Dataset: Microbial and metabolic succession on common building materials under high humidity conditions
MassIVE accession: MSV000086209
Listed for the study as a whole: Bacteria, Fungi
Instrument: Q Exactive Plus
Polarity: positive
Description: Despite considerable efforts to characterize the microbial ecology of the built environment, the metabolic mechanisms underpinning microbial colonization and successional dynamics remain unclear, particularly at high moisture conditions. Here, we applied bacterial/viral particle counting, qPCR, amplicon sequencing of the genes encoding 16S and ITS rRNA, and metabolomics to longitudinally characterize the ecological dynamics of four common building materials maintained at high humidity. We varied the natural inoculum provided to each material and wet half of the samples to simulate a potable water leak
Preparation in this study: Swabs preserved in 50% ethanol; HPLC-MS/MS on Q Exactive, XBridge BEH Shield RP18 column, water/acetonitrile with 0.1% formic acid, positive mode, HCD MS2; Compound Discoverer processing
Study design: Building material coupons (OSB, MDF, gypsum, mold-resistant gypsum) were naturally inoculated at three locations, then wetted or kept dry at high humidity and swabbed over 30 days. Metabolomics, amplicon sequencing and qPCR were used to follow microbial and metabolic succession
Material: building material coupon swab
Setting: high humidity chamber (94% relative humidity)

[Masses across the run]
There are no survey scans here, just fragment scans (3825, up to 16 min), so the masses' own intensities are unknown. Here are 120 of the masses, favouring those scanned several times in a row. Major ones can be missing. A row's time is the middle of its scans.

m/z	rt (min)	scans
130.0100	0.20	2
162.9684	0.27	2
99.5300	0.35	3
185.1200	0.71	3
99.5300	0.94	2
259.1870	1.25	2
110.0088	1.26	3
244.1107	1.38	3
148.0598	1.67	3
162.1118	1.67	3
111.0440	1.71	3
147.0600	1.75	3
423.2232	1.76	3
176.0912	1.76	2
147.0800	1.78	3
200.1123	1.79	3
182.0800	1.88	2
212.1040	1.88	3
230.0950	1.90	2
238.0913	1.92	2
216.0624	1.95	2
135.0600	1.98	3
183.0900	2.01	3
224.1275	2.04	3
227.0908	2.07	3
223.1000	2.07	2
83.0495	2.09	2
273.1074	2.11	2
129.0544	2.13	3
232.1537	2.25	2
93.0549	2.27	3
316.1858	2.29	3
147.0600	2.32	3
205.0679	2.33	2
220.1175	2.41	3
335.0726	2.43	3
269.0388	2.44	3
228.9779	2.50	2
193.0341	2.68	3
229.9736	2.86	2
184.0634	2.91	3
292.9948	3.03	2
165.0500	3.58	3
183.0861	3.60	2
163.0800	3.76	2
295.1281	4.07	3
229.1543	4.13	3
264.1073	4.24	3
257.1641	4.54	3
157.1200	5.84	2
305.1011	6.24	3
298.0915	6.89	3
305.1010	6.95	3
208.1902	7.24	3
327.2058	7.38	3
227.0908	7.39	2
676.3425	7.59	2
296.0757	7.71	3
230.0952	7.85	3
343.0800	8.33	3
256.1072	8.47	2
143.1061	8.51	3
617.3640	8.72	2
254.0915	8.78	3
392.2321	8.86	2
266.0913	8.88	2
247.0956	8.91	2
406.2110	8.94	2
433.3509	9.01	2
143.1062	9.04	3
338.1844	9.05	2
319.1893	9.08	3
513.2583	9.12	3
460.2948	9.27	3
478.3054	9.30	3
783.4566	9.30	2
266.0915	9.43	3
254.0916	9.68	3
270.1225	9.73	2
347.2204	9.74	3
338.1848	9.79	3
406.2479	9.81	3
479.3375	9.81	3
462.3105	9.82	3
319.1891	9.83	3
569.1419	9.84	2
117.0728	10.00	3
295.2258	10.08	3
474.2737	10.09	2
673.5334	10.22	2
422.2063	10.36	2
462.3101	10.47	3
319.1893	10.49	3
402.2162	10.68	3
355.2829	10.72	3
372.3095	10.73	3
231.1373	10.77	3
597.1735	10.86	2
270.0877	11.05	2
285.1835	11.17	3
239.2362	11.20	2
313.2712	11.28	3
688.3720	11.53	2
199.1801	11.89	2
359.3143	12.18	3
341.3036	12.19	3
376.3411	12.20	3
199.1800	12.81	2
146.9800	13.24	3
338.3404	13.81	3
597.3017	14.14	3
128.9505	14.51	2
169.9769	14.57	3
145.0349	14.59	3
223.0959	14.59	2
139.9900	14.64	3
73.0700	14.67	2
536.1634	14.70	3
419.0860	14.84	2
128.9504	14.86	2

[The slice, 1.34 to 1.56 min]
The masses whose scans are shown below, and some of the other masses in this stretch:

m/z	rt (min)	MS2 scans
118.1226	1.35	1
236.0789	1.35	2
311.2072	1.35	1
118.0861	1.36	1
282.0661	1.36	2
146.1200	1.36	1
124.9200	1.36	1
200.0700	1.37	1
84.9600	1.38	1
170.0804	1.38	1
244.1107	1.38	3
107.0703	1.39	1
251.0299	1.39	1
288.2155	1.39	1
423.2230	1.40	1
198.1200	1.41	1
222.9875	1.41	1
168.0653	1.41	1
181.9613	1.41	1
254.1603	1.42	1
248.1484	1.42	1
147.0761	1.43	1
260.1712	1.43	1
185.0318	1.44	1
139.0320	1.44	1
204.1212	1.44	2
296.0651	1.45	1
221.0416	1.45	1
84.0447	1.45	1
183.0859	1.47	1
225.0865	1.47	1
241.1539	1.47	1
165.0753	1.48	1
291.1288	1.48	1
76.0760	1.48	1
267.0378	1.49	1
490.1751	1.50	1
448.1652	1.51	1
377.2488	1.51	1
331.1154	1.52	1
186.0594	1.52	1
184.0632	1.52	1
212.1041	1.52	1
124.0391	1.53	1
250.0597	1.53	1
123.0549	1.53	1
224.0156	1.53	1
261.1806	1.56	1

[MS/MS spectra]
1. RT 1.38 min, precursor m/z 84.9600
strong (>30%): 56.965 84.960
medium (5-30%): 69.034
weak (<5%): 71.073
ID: Neutral losses: CO to 56.965.

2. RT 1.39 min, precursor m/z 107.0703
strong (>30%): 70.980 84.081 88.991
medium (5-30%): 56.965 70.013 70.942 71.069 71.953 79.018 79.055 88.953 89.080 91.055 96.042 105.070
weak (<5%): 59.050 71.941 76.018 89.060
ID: Low-mass fragments fit 84.081 C5H10N+. Possible markers: 84.081 (lysine or pipecolate immonium).

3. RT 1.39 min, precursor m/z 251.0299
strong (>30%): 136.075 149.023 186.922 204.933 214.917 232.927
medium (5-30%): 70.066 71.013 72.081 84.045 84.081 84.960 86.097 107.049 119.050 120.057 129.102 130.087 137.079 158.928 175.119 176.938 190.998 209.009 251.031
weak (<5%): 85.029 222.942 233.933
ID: Likely inorganic or metal-containing ion.

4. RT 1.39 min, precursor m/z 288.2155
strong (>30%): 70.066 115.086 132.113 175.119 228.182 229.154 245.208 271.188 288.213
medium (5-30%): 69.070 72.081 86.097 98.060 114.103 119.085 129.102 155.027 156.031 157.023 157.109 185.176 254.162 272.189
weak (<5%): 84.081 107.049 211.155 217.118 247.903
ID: Low-mass fragments fit 114.103 C5H12N3+, 98.060 C5H8NO+, 86.097 C5H12N+, 84.081 C5H10N+, 72.081 C4H10N+, 70.066 C4H8N+, 69.070 C5H9+. Possible markers: 70.066 (proline immonium).

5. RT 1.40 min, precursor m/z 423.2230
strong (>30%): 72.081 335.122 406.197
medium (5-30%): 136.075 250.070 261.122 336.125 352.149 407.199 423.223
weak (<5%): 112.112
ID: Ion formula probably C20H31N4O6+.
Peak formulas, by exact mass:
  72.081 = C4H10N+
  112.112 = C7H14N+
  136.075 = C8H10NO+
  250.070 = C12H12NO5+
  261.122 = C14H17N2O3+
  352.149 = C16H22N3O6+ (C4H9N lost)
  406.197 = C20H28N3O6+ (NH3 lost)
  423.223 = C20H31N4O6+ (precursor)

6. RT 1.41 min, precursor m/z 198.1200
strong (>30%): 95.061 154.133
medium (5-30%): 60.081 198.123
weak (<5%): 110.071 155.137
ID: Low-mass fragments fit 60.081 C3H10N+.

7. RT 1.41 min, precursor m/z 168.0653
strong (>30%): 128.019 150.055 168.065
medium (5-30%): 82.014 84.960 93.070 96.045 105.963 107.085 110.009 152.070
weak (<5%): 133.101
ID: Ion formula probably C8H10NO3+.
Peak formulas, by exact mass:
  93.070 = C7H9+ (CHNO3 lost)
  96.045 = C5H6NO+ (C3H4O2 lost)
  150.055 = C8H8NO2+ (H2O lost)
  168.065 = C8H10NO3+ (precursor)

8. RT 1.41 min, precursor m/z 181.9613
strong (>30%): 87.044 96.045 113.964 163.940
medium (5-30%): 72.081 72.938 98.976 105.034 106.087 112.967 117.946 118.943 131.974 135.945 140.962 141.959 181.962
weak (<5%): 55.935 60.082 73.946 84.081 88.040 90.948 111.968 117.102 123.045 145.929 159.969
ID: Likely inorganic or metal-containing ion.

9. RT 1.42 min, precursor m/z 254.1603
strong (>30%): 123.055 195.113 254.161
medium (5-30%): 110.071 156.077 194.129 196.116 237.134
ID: Ion formula C11H20N5O2+; adduct and structure open.
Peak formulas, by exact mass:
  110.071 = C5H8N3+
  123.055 = C6H7N2O+
  156.077 = C6H10N3O2+ (C5H10N2 lost)
  194.129 = C10H16N3O+ (CH4N2O lost)
  195.113 = C10H15N2O2+ (CH5N3 lost)
  237.134 = C11H17N4O2+ (NH3 lost)
  254.161 = C11H20N5O2+ (precursor)

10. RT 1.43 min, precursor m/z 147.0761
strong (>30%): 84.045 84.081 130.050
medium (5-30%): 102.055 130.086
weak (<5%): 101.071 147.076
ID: Neutral formula C5H10N2O3 ([M+H]+); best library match Glutamine, SMILES N=C(O)CCC(N)C(=O)O. Isomers are not excluded.
Peak formulas, by exact mass:
  84.045 = C4H6NO+ (CH5NO2 lost)
  101.071 = C4H9N2O+ (CH2O2 lost)
  102.055 = C4H8NO2+ (CH3NO lost)
  130.050 = C5H8NO3+ (NH3 lost)
  147.076 = C5H11N2O3+ (precursor)

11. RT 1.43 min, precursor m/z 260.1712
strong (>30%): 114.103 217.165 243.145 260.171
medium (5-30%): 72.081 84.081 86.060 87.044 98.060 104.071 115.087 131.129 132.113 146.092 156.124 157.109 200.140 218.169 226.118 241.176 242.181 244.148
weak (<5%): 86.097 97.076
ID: Ion C10H22N5O3+, likely [M+H]+ of C10H21N5O3; structure open.
Peak formulas, by exact mass:
  72.081 = C4H10N+
  84.081 = C5H10N+
  86.060 = C4H8NO+
  87.044 = C4H7O2+
  98.060 = C5H8NO+
  104.071 = C4H10NO2+
  114.103 = C5H12N3+
  115.087 = C5H11N2O+
  131.129 = C5H15N4+
  132.113 = C5H14N3O+
  146.092 = C5H12N3O2+
  156.124 = C6H14N5+
  157.109 = C6H13N4O+
  200.140 = C9H18N3O2+ (CH4N2O lost)
  217.165 = C9H21N4O2+ (HNCO lost)
  243.145 = C10H19N4O3+ (NH3 lost)
  260.171 = C10H22N5O3+ (precursor)

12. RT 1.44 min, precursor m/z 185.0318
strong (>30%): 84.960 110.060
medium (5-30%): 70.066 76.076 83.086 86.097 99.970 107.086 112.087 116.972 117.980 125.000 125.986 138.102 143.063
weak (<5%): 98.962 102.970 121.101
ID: Elutes with scan 10, and the two masses fit one molecule, C5H10N2O3, as [M+H]+ there and [M+K]+ here. That would make the ion C5H10KN2O3+.

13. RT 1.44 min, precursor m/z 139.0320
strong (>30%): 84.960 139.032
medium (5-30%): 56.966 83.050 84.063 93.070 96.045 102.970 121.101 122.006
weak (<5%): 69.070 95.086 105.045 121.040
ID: Neutral losses: NH3 to 122.006.

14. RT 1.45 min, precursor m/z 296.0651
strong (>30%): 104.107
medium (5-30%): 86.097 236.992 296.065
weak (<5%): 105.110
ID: [M+K]+ of C8H20NO6P, probably Glycero-3-phosphocholine, C[N+](C)(C)CCOP(=O)([O-])OCC(O)CO.
Peak formulas, by exact mass:
  86.097 = C5H12N+
  104.107 = C5H14NO+ choline
  236.992 = C5H11KO6P+ (piece *CCOP(=O)([O-])OCC(O)CO)
  296.065 = C8H20KNO6P+ (precursor)
Ranked candidates for C8H20NO6P [M+K]+:
  Glycero-3-phosphocholine, C[N+](C)(C)CCOP(=O)([O-])OCC(O)CO: 0.87
  other: 0.13

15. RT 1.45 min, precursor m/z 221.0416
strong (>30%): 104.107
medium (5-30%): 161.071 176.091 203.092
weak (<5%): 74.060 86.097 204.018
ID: Ion formula C6H14KO6+; adduct and structure open. Another ion of the same compound would help confirm this. Much of the strong signal is not assigned to this ion.

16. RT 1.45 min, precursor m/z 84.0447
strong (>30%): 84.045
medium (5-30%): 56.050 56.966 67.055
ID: Ion formula probably C4H6NO+.
Peak formulas, by exact mass:
  56.050 = C3H6N+ (CO lost)
  84.045 = C4H6NO+ (precursor)

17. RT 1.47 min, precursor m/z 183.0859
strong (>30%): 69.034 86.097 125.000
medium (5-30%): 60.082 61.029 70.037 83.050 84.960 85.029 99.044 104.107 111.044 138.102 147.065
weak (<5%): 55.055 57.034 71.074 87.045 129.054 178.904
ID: Neutral losses: 2 H2O to 147.065. Low-mass fragments fit 104.107 C5H14NO+, 83.050 C5H7O+, 69.034 C4H5O+, 61.029 C2H5O2+.

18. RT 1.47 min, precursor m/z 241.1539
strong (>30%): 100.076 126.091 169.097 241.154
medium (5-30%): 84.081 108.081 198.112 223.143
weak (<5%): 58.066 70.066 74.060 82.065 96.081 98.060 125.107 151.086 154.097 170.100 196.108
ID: Ion formula C12H21N2O3+; adduct and structure open.
Peak formulas, by exact mass:
  58.066 = C3H8N+
  70.066 = C4H8N+
  74.060 = C3H8NO+
  82.065 = C5H8N+
  84.081 = C5H10N+
  98.060 = C5H8NO+
  100.076 = C5H10NO+
  108.081 = C7H10N+
  125.107 = C7H13N2+
  126.091 = C7H12NO+
  151.086 = C8H11N2O+ (C4H10O2 lost)
  169.097 = C8H13N2O2+ (C4H8O lost)
  198.112 = C10H16NO3+ (C2H5N lost)
  223.143 = C12H19N2O2+ (H2O lost)
  241.154 = C12H21N2O3+ (precursor)

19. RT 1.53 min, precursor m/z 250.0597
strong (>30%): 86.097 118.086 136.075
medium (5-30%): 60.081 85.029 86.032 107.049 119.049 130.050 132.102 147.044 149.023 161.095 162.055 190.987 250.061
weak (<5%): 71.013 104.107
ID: Ion formula C7H18KNO4P+; adduct and structure open. Another ion of the same compound would help confirm this.
Peak formulas, by exact mass:
  60.081 = C3H10N+
  86.097 = C5H12N+
  107.049 = C7H7O+
  190.987 = C4H9KO4P+ (C3H9N lost)
  250.061 = C7H18KNO4P+ (precursor)

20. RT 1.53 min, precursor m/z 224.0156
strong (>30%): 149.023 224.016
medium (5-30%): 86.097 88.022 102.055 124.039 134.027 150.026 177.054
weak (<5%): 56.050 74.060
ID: Low-mass fragments fit 124.039 C6H6NO2+.

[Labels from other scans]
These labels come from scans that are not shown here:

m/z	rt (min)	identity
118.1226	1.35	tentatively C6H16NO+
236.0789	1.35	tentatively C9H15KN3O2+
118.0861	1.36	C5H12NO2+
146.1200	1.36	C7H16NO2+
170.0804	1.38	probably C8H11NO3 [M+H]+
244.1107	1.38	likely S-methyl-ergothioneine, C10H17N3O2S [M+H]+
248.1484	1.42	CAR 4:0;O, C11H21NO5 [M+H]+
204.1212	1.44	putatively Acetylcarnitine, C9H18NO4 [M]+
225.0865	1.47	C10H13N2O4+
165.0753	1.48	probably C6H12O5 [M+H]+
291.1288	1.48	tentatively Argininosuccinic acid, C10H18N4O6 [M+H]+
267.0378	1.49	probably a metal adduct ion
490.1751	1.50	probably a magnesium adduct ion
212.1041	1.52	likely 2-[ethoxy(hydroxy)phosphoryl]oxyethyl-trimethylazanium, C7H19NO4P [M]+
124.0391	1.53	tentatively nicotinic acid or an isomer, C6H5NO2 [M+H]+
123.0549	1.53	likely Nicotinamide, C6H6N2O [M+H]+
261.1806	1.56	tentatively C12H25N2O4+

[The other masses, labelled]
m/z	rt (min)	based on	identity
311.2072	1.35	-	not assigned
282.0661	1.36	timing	probably [M+K]+ of the molecule that gives 244.1107 (likely S-methyl-ergothioneine)
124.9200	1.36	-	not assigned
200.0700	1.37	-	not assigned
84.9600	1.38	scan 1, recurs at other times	not assigned (perhaps background, or a peak's tail)
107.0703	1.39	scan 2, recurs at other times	not assigned (perhaps background, or a peak's tail)
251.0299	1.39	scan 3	probably an inorganic or metal-containing ion
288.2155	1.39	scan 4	not assigned
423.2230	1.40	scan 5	tentatively C20H31N4O6+
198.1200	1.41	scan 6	not assigned
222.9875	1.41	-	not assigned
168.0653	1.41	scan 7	tentatively C8H10NO3+
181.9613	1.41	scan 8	probably an inorganic or metal-containing ion
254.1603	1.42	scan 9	C11H20N5O2+
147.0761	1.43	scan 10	putatively Glutamine, C5H10N2O3 [M+H]+
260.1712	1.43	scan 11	probably C10H21N5O3 [M+H]+
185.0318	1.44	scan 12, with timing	probably [M+K]+ of the molecule that gives 147.0761 (putatively Glutamine)
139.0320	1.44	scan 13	not assigned
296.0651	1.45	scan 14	likely Glycero-3-phosphocholine, C8H20NO6P [M+K]+
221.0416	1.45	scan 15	probably C6H14KO6+ (the spectrum may be mixed)
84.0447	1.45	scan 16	tentatively C4H6NO+
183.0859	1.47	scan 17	not assigned
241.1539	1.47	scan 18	C12H21N2O3+
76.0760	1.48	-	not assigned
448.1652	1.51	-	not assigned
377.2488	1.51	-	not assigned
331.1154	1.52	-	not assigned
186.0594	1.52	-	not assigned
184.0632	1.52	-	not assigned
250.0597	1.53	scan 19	probably C7H18KNO4P+
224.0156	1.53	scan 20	not assigned

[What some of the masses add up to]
- At 1.38 min, 2 masses probably come from one molecule, likely S-methyl-ergothioneine (C10H17N3O2S): 244.1107 [M+H]+ and 282.0661 [M+K]+.
- At 1.43 min, 2 masses probably come from one molecule, putatively Glutamine (C5H10N2O3): 147.0761 [M+H]+ and 185.0318 [M+K]+.